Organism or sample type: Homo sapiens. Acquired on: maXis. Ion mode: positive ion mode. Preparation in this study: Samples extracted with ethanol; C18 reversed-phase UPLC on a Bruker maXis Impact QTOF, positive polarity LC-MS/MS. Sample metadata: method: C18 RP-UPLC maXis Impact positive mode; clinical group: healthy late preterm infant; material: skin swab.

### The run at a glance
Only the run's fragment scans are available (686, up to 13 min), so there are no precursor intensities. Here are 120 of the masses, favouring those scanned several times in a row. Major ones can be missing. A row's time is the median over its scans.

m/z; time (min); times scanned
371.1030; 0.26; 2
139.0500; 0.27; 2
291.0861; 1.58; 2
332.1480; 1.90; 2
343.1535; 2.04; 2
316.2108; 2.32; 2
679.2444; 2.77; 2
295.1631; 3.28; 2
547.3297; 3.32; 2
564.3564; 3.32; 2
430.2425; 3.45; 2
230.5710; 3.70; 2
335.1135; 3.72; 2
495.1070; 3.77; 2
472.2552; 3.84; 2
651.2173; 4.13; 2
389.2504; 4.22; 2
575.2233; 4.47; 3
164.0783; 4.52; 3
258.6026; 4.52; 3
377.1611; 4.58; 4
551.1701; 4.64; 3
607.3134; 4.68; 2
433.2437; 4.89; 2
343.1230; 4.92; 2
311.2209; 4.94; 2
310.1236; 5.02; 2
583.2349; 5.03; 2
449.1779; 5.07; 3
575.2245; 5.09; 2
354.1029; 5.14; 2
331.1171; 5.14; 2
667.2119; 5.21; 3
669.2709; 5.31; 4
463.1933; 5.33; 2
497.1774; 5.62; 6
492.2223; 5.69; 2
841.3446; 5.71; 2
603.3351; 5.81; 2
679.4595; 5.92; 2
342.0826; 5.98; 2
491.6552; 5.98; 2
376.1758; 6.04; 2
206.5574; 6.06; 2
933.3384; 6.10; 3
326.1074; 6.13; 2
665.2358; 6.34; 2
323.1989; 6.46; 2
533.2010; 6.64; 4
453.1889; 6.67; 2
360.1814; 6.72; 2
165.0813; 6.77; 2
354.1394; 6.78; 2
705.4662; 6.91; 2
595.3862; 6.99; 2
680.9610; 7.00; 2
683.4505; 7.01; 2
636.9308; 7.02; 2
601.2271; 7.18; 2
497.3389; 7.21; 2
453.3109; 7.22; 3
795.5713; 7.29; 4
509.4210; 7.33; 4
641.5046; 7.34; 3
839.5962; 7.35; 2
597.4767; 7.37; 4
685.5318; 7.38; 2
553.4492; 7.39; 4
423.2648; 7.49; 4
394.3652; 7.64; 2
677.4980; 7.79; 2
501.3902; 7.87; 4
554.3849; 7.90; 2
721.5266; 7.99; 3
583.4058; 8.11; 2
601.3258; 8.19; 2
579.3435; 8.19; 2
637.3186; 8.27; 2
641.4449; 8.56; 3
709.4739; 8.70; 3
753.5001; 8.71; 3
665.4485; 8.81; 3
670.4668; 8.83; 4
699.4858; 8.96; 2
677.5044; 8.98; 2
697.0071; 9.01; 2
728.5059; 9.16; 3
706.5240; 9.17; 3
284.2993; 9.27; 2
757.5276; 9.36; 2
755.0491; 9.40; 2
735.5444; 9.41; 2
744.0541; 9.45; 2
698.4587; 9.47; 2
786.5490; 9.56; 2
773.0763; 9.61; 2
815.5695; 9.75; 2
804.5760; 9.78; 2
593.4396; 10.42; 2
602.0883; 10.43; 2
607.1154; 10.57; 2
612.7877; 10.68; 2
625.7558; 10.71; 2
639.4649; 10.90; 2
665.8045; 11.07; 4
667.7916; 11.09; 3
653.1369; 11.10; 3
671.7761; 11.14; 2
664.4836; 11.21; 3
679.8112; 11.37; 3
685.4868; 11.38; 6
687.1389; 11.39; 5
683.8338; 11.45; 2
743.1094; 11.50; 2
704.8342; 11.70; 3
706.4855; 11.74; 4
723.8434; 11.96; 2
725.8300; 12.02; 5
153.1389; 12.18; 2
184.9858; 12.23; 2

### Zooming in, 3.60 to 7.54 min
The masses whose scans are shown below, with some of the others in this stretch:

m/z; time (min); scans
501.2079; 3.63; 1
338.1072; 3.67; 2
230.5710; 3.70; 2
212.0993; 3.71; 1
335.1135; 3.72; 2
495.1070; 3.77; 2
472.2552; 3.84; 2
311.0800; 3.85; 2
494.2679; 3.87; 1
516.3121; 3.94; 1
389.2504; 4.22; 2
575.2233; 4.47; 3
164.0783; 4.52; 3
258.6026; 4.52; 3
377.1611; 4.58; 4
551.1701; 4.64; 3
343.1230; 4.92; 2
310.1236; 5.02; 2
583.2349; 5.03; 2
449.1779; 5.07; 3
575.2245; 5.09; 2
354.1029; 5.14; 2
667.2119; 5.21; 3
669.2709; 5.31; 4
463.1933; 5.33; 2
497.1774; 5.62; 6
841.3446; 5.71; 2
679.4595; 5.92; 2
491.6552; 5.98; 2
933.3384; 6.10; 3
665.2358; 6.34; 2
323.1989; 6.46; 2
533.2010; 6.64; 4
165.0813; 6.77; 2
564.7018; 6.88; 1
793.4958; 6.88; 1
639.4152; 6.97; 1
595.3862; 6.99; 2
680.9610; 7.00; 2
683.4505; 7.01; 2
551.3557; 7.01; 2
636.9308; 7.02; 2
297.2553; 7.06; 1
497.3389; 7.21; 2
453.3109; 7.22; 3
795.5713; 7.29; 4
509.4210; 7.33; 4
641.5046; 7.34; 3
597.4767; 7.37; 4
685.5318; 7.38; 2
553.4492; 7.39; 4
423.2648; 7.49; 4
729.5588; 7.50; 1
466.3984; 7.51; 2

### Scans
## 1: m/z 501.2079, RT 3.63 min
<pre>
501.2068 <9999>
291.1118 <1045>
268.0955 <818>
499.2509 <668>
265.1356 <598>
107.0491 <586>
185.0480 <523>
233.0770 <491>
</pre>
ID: Best ion formula, uncertain: C25H34NaO9+. This scan alone may not settle the call.

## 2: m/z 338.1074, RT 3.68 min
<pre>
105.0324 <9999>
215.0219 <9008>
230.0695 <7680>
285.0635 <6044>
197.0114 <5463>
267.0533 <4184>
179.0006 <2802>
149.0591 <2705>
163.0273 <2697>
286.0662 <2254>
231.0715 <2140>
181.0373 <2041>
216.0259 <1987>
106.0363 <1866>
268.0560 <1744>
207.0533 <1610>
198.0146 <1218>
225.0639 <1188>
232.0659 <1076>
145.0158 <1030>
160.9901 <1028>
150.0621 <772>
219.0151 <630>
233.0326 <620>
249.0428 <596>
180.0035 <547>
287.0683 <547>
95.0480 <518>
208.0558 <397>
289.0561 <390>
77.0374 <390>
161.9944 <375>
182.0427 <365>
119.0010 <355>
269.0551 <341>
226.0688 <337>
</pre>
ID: Best ion formula, uncertain: C18H18NaO5+. The selected precursor is its M+1 isotope peak.

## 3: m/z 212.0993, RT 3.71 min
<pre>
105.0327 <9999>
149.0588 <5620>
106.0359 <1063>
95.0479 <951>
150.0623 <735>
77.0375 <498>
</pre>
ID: Tentatively 2-(2-Hydroxyethoxy)ethyl benzoate, O=C(OCCOCCO)c1ccccc1 (C11H14O4, [M+H]+). The selected precursor is its M+1 isotope peak. Confidence 0.69.

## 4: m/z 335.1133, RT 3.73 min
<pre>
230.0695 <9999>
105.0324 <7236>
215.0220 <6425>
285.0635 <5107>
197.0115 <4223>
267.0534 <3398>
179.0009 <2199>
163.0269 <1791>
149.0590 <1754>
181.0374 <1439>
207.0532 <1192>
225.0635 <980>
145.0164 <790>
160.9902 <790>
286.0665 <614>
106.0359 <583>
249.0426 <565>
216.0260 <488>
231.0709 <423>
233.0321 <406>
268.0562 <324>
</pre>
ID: Reads as metal adduct ion. Confidence 0.52.

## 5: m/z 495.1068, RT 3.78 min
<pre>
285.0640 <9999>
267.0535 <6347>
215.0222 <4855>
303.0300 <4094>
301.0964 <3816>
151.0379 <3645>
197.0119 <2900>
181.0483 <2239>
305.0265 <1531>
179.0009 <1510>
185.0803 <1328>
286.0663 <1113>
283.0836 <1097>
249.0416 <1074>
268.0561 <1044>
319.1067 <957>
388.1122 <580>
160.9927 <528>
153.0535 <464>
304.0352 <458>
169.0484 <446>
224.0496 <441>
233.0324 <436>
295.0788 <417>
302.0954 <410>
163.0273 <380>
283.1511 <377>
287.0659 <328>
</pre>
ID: Formula candidates: C21H23N2O10S+, score 0.24.

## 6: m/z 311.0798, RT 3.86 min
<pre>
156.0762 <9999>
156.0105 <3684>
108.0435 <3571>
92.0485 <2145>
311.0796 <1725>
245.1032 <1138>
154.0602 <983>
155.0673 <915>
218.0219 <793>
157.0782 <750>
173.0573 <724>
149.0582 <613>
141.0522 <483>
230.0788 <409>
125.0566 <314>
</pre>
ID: [M+H]+ of C12H14N4O4S, probably Sulfadimethoxine, COc1cc(NS(=O)(=O)c2ccc(N)cc2)nc(OC)n1. Confidence 0.79.
Peaks: 92.0485: C6H6N+; 108.0435: C6H6NO+; 154.0602: C6H8N3O2+; 156.0762: C6H10N3O2+; 173.0573: C6H9N2O4+; 245.1032: C12H13N4O2+ (H2O2S lost); 311.0796: C12H15N4O4S+ (precursor)
Possible structures for C12H14N4O4S [M+H]+ (probability): Sulfadimethoxine, COc1cc(NS(=O)(=O)c2ccc(N)cc2)nc(OC)n1, p=0.79; sulphamoprine, COc1cc(OC)nc(NS(=O)(=O)c2ccc(N)cc2)n1, p=0.09; Sulfadoxine, COc1ncnc(NS(=O)(=O)c2ccc(N)cc2)c1OC, p=0.05; something else, p=0.07

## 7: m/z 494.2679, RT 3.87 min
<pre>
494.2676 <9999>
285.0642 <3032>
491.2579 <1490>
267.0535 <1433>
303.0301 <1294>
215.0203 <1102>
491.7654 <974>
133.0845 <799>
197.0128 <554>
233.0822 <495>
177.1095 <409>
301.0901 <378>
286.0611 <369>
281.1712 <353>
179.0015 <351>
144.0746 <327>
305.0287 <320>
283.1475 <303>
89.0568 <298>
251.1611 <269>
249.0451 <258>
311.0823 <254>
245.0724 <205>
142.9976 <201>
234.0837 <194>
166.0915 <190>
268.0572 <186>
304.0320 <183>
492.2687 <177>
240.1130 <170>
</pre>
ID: Best ion formula, uncertain: C24H41NNaO8+. This ion alone may not settle the call.

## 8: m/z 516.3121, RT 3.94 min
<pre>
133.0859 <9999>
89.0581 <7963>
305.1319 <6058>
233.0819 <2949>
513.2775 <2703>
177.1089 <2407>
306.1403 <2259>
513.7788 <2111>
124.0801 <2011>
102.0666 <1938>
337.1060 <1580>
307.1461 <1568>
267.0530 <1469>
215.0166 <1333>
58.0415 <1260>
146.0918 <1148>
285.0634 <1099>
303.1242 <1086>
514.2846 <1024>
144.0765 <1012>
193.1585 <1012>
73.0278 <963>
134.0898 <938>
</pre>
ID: Best ion formula, uncertain: C26H46NO9+. This scan alone may not settle the call. Confidence 0.67.
Peaks: 73.0278: C3H5O2+; 89.0581: C4H9O2+; 133.0859: C6H13O3+; 193.1585: C13H21O+; 215.0166: C8H7O7+; 233.0819: C13H13O4+

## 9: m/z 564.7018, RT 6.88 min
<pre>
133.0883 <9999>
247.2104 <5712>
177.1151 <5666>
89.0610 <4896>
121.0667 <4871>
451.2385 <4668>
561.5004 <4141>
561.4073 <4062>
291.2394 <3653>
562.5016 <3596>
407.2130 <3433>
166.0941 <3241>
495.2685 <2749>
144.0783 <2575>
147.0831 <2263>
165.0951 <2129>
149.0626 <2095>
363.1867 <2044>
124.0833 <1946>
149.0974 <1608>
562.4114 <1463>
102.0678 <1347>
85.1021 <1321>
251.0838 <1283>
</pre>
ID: Fragments with one fitting formula: 89.0610 C4H9O2+, 85.1021 C6H13+.

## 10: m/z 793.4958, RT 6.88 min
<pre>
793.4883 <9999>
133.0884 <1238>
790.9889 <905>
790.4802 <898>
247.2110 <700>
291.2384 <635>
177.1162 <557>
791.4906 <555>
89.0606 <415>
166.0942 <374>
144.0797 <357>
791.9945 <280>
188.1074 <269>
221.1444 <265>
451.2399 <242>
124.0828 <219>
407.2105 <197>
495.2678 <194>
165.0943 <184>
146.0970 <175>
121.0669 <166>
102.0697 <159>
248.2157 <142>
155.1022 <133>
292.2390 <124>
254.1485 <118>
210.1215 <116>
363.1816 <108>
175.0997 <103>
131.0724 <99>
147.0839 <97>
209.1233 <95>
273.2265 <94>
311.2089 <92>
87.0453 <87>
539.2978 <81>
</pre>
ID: Fragments with one fitting formula: 89.0606 C4H9O2+, 87.0453 C4H7O2+.

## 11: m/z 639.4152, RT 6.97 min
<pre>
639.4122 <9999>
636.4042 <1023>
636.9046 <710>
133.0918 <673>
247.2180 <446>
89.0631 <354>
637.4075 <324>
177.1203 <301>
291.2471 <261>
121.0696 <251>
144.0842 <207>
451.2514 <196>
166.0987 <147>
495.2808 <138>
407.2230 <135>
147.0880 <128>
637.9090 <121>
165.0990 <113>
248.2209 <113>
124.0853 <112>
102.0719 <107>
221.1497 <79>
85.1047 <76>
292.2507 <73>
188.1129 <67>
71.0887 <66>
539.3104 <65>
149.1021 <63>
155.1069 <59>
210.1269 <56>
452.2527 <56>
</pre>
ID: Best ion formula, uncertain: C33H60NaO10+. This scan alone may not settle the call.

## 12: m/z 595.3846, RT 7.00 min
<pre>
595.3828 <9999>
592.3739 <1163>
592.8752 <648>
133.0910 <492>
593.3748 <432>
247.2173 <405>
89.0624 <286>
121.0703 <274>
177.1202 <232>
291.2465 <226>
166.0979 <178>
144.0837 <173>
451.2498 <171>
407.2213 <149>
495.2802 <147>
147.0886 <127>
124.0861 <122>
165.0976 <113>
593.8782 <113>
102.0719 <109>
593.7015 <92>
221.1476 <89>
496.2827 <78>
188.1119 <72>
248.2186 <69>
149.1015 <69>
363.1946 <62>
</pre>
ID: Best ion formula, uncertain: C31H56NaO9+. This scan alone may not settle the call.

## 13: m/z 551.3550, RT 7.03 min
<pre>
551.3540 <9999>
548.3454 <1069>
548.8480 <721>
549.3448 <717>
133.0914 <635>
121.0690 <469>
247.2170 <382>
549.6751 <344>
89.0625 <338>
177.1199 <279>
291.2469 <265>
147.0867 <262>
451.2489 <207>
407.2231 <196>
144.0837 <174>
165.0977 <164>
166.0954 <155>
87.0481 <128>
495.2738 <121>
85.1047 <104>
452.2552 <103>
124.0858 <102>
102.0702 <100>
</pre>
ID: Best ion formula, uncertain: C29H52NaO8+. This ion alone may not settle the call.

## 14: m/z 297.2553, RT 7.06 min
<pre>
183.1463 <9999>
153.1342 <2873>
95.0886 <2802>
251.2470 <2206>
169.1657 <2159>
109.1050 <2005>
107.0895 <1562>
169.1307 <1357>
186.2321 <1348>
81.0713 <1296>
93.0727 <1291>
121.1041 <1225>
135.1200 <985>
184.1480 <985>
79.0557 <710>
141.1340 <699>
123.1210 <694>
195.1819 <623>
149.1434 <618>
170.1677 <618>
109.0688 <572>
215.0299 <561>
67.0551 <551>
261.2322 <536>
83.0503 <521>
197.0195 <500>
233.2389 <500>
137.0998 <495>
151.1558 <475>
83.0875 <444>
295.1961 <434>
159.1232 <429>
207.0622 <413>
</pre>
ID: Fragments with one fitting formula: 81.0713 C6H9+, 79.0557 C6H7+, 67.0551 C5H7+.

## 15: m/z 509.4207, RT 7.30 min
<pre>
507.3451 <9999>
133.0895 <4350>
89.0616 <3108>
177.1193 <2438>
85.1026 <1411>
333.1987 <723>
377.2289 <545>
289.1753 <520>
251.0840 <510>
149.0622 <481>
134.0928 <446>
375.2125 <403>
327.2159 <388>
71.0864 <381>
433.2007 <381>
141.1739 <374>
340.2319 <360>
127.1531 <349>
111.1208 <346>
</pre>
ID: Fragments with one fitting formula: 89.0616 C4H9O2+, 85.1026 C6H13+.

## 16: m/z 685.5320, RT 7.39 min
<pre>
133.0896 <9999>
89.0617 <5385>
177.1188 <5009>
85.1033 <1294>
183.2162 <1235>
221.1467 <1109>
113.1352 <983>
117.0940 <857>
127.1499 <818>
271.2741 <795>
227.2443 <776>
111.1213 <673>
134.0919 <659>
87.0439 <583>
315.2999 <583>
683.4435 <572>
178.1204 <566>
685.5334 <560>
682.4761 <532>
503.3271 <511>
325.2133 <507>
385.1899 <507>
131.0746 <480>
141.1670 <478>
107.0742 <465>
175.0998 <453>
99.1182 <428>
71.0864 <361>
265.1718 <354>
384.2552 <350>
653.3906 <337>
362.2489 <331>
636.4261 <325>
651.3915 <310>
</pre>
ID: Fragments with one fitting formula: 127.1499 C9H19+, 89.0617 C4H9O2+, 87.0439 C4H7O2+.

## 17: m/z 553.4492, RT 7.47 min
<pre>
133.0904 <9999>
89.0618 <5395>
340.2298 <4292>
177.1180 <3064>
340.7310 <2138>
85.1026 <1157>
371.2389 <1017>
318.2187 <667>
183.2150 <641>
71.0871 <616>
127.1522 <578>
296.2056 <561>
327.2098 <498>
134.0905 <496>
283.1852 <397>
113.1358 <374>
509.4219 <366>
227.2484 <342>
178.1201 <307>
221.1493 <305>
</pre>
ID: Best ion formula, uncertain: C28H61N2O8+. This ion alone may not settle the call. Confidence 0.62.
Peaks: 71.0871: C5H11+; 85.1026: C6H13+; 296.2056: C13H30NO6+; 327.2098: C13H31N2O7+; 340.2298: C15H34NO7+; 371.2389: C15H35N2O8+

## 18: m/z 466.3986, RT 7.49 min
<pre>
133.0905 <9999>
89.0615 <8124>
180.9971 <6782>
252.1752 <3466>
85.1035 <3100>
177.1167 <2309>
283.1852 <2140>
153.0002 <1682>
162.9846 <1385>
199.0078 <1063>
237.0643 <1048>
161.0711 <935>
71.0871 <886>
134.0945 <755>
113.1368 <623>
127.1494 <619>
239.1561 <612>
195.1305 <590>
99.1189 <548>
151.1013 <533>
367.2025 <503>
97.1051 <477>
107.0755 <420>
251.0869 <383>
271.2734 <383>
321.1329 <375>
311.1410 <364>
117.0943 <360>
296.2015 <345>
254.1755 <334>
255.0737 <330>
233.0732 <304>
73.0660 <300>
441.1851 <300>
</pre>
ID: Fragments with one fitting formula: 127.1494 C9H19+, 99.1189 C7H15+, 89.0615 C4H9O2+, 71.0871 C5H11+.

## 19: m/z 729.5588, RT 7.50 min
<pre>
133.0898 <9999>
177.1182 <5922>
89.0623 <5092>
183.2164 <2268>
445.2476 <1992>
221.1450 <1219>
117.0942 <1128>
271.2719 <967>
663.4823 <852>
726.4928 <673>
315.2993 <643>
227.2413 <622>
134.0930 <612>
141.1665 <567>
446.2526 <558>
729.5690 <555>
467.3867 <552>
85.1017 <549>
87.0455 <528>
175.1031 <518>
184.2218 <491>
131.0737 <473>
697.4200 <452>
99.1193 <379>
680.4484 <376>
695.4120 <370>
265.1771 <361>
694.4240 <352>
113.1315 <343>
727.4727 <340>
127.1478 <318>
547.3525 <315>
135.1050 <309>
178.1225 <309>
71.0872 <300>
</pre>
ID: Fragments with one fitting formula: 87.0455 C4H7O2+, 85.1017 C6H13+.

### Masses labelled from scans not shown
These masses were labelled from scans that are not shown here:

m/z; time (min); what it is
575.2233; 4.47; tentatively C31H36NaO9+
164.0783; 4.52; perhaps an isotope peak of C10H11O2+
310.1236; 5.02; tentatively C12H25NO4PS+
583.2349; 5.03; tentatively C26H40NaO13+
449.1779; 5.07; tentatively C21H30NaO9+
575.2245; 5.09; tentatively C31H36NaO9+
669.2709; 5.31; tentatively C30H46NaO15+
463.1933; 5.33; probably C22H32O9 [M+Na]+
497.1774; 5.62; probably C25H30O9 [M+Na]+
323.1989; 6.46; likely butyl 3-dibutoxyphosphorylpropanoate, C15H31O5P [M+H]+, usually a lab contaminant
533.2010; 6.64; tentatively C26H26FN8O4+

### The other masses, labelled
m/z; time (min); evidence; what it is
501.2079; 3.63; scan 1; tentatively C25H34NaO9+
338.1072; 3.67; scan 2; perhaps an isotope peak of C18H18NaO5+
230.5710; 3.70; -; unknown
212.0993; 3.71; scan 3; perhaps an isotope peak of C11H15O4+
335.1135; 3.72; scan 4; probably a metal adduct ion
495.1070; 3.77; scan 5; unknown
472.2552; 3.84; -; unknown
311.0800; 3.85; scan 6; likely Sulfadimethoxine, C12H14N4O4S [M+H]+, often an added standard
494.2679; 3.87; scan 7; tentatively C24H41NNaO8+
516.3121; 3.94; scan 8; tentatively C26H46NO9+
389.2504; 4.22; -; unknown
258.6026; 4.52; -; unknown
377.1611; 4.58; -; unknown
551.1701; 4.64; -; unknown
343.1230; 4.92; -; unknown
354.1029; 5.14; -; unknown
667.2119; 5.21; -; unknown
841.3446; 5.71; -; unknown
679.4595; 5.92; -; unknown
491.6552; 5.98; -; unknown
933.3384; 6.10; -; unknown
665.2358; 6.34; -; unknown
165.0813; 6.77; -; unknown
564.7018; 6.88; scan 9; unknown
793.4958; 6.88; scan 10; unknown
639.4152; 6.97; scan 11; tentatively C33H60NaO10+
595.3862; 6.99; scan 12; tentatively C31H56NaO9+
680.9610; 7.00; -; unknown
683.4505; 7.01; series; likely a PEG-type polymer or detergent, one of a series 44.026 Da apart in neutral mass
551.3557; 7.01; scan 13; tentatively C29H52NaO8+
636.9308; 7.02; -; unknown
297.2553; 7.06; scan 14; unknown
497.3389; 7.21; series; likely a PEG-type polymer or detergent, one of a series 44.026 Da apart in neutral mass
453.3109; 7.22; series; likely a PEG-type polymer or detergent, one of a series 44.026 Da apart in neutral mass
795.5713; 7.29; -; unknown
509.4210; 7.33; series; likely a PEG-type polymer or detergent, one of a series 44.026 Da apart in neutral mass
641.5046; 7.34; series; likely a PEG-type polymer or detergent, one of a series 44.026 Da apart in neutral mass
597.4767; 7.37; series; likely a PEG-type polymer or detergent, one of a series 44.026 Da apart in neutral mass
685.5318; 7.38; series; likely a PEG-type polymer or detergent, one of a series 44.026 Da apart in neutral mass
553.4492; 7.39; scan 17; tentatively C28H61N2O8+
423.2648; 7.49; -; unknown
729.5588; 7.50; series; likely a PEG-type polymer or detergent, one of a series 44.026 Da apart in neutral mass
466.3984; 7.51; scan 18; unknown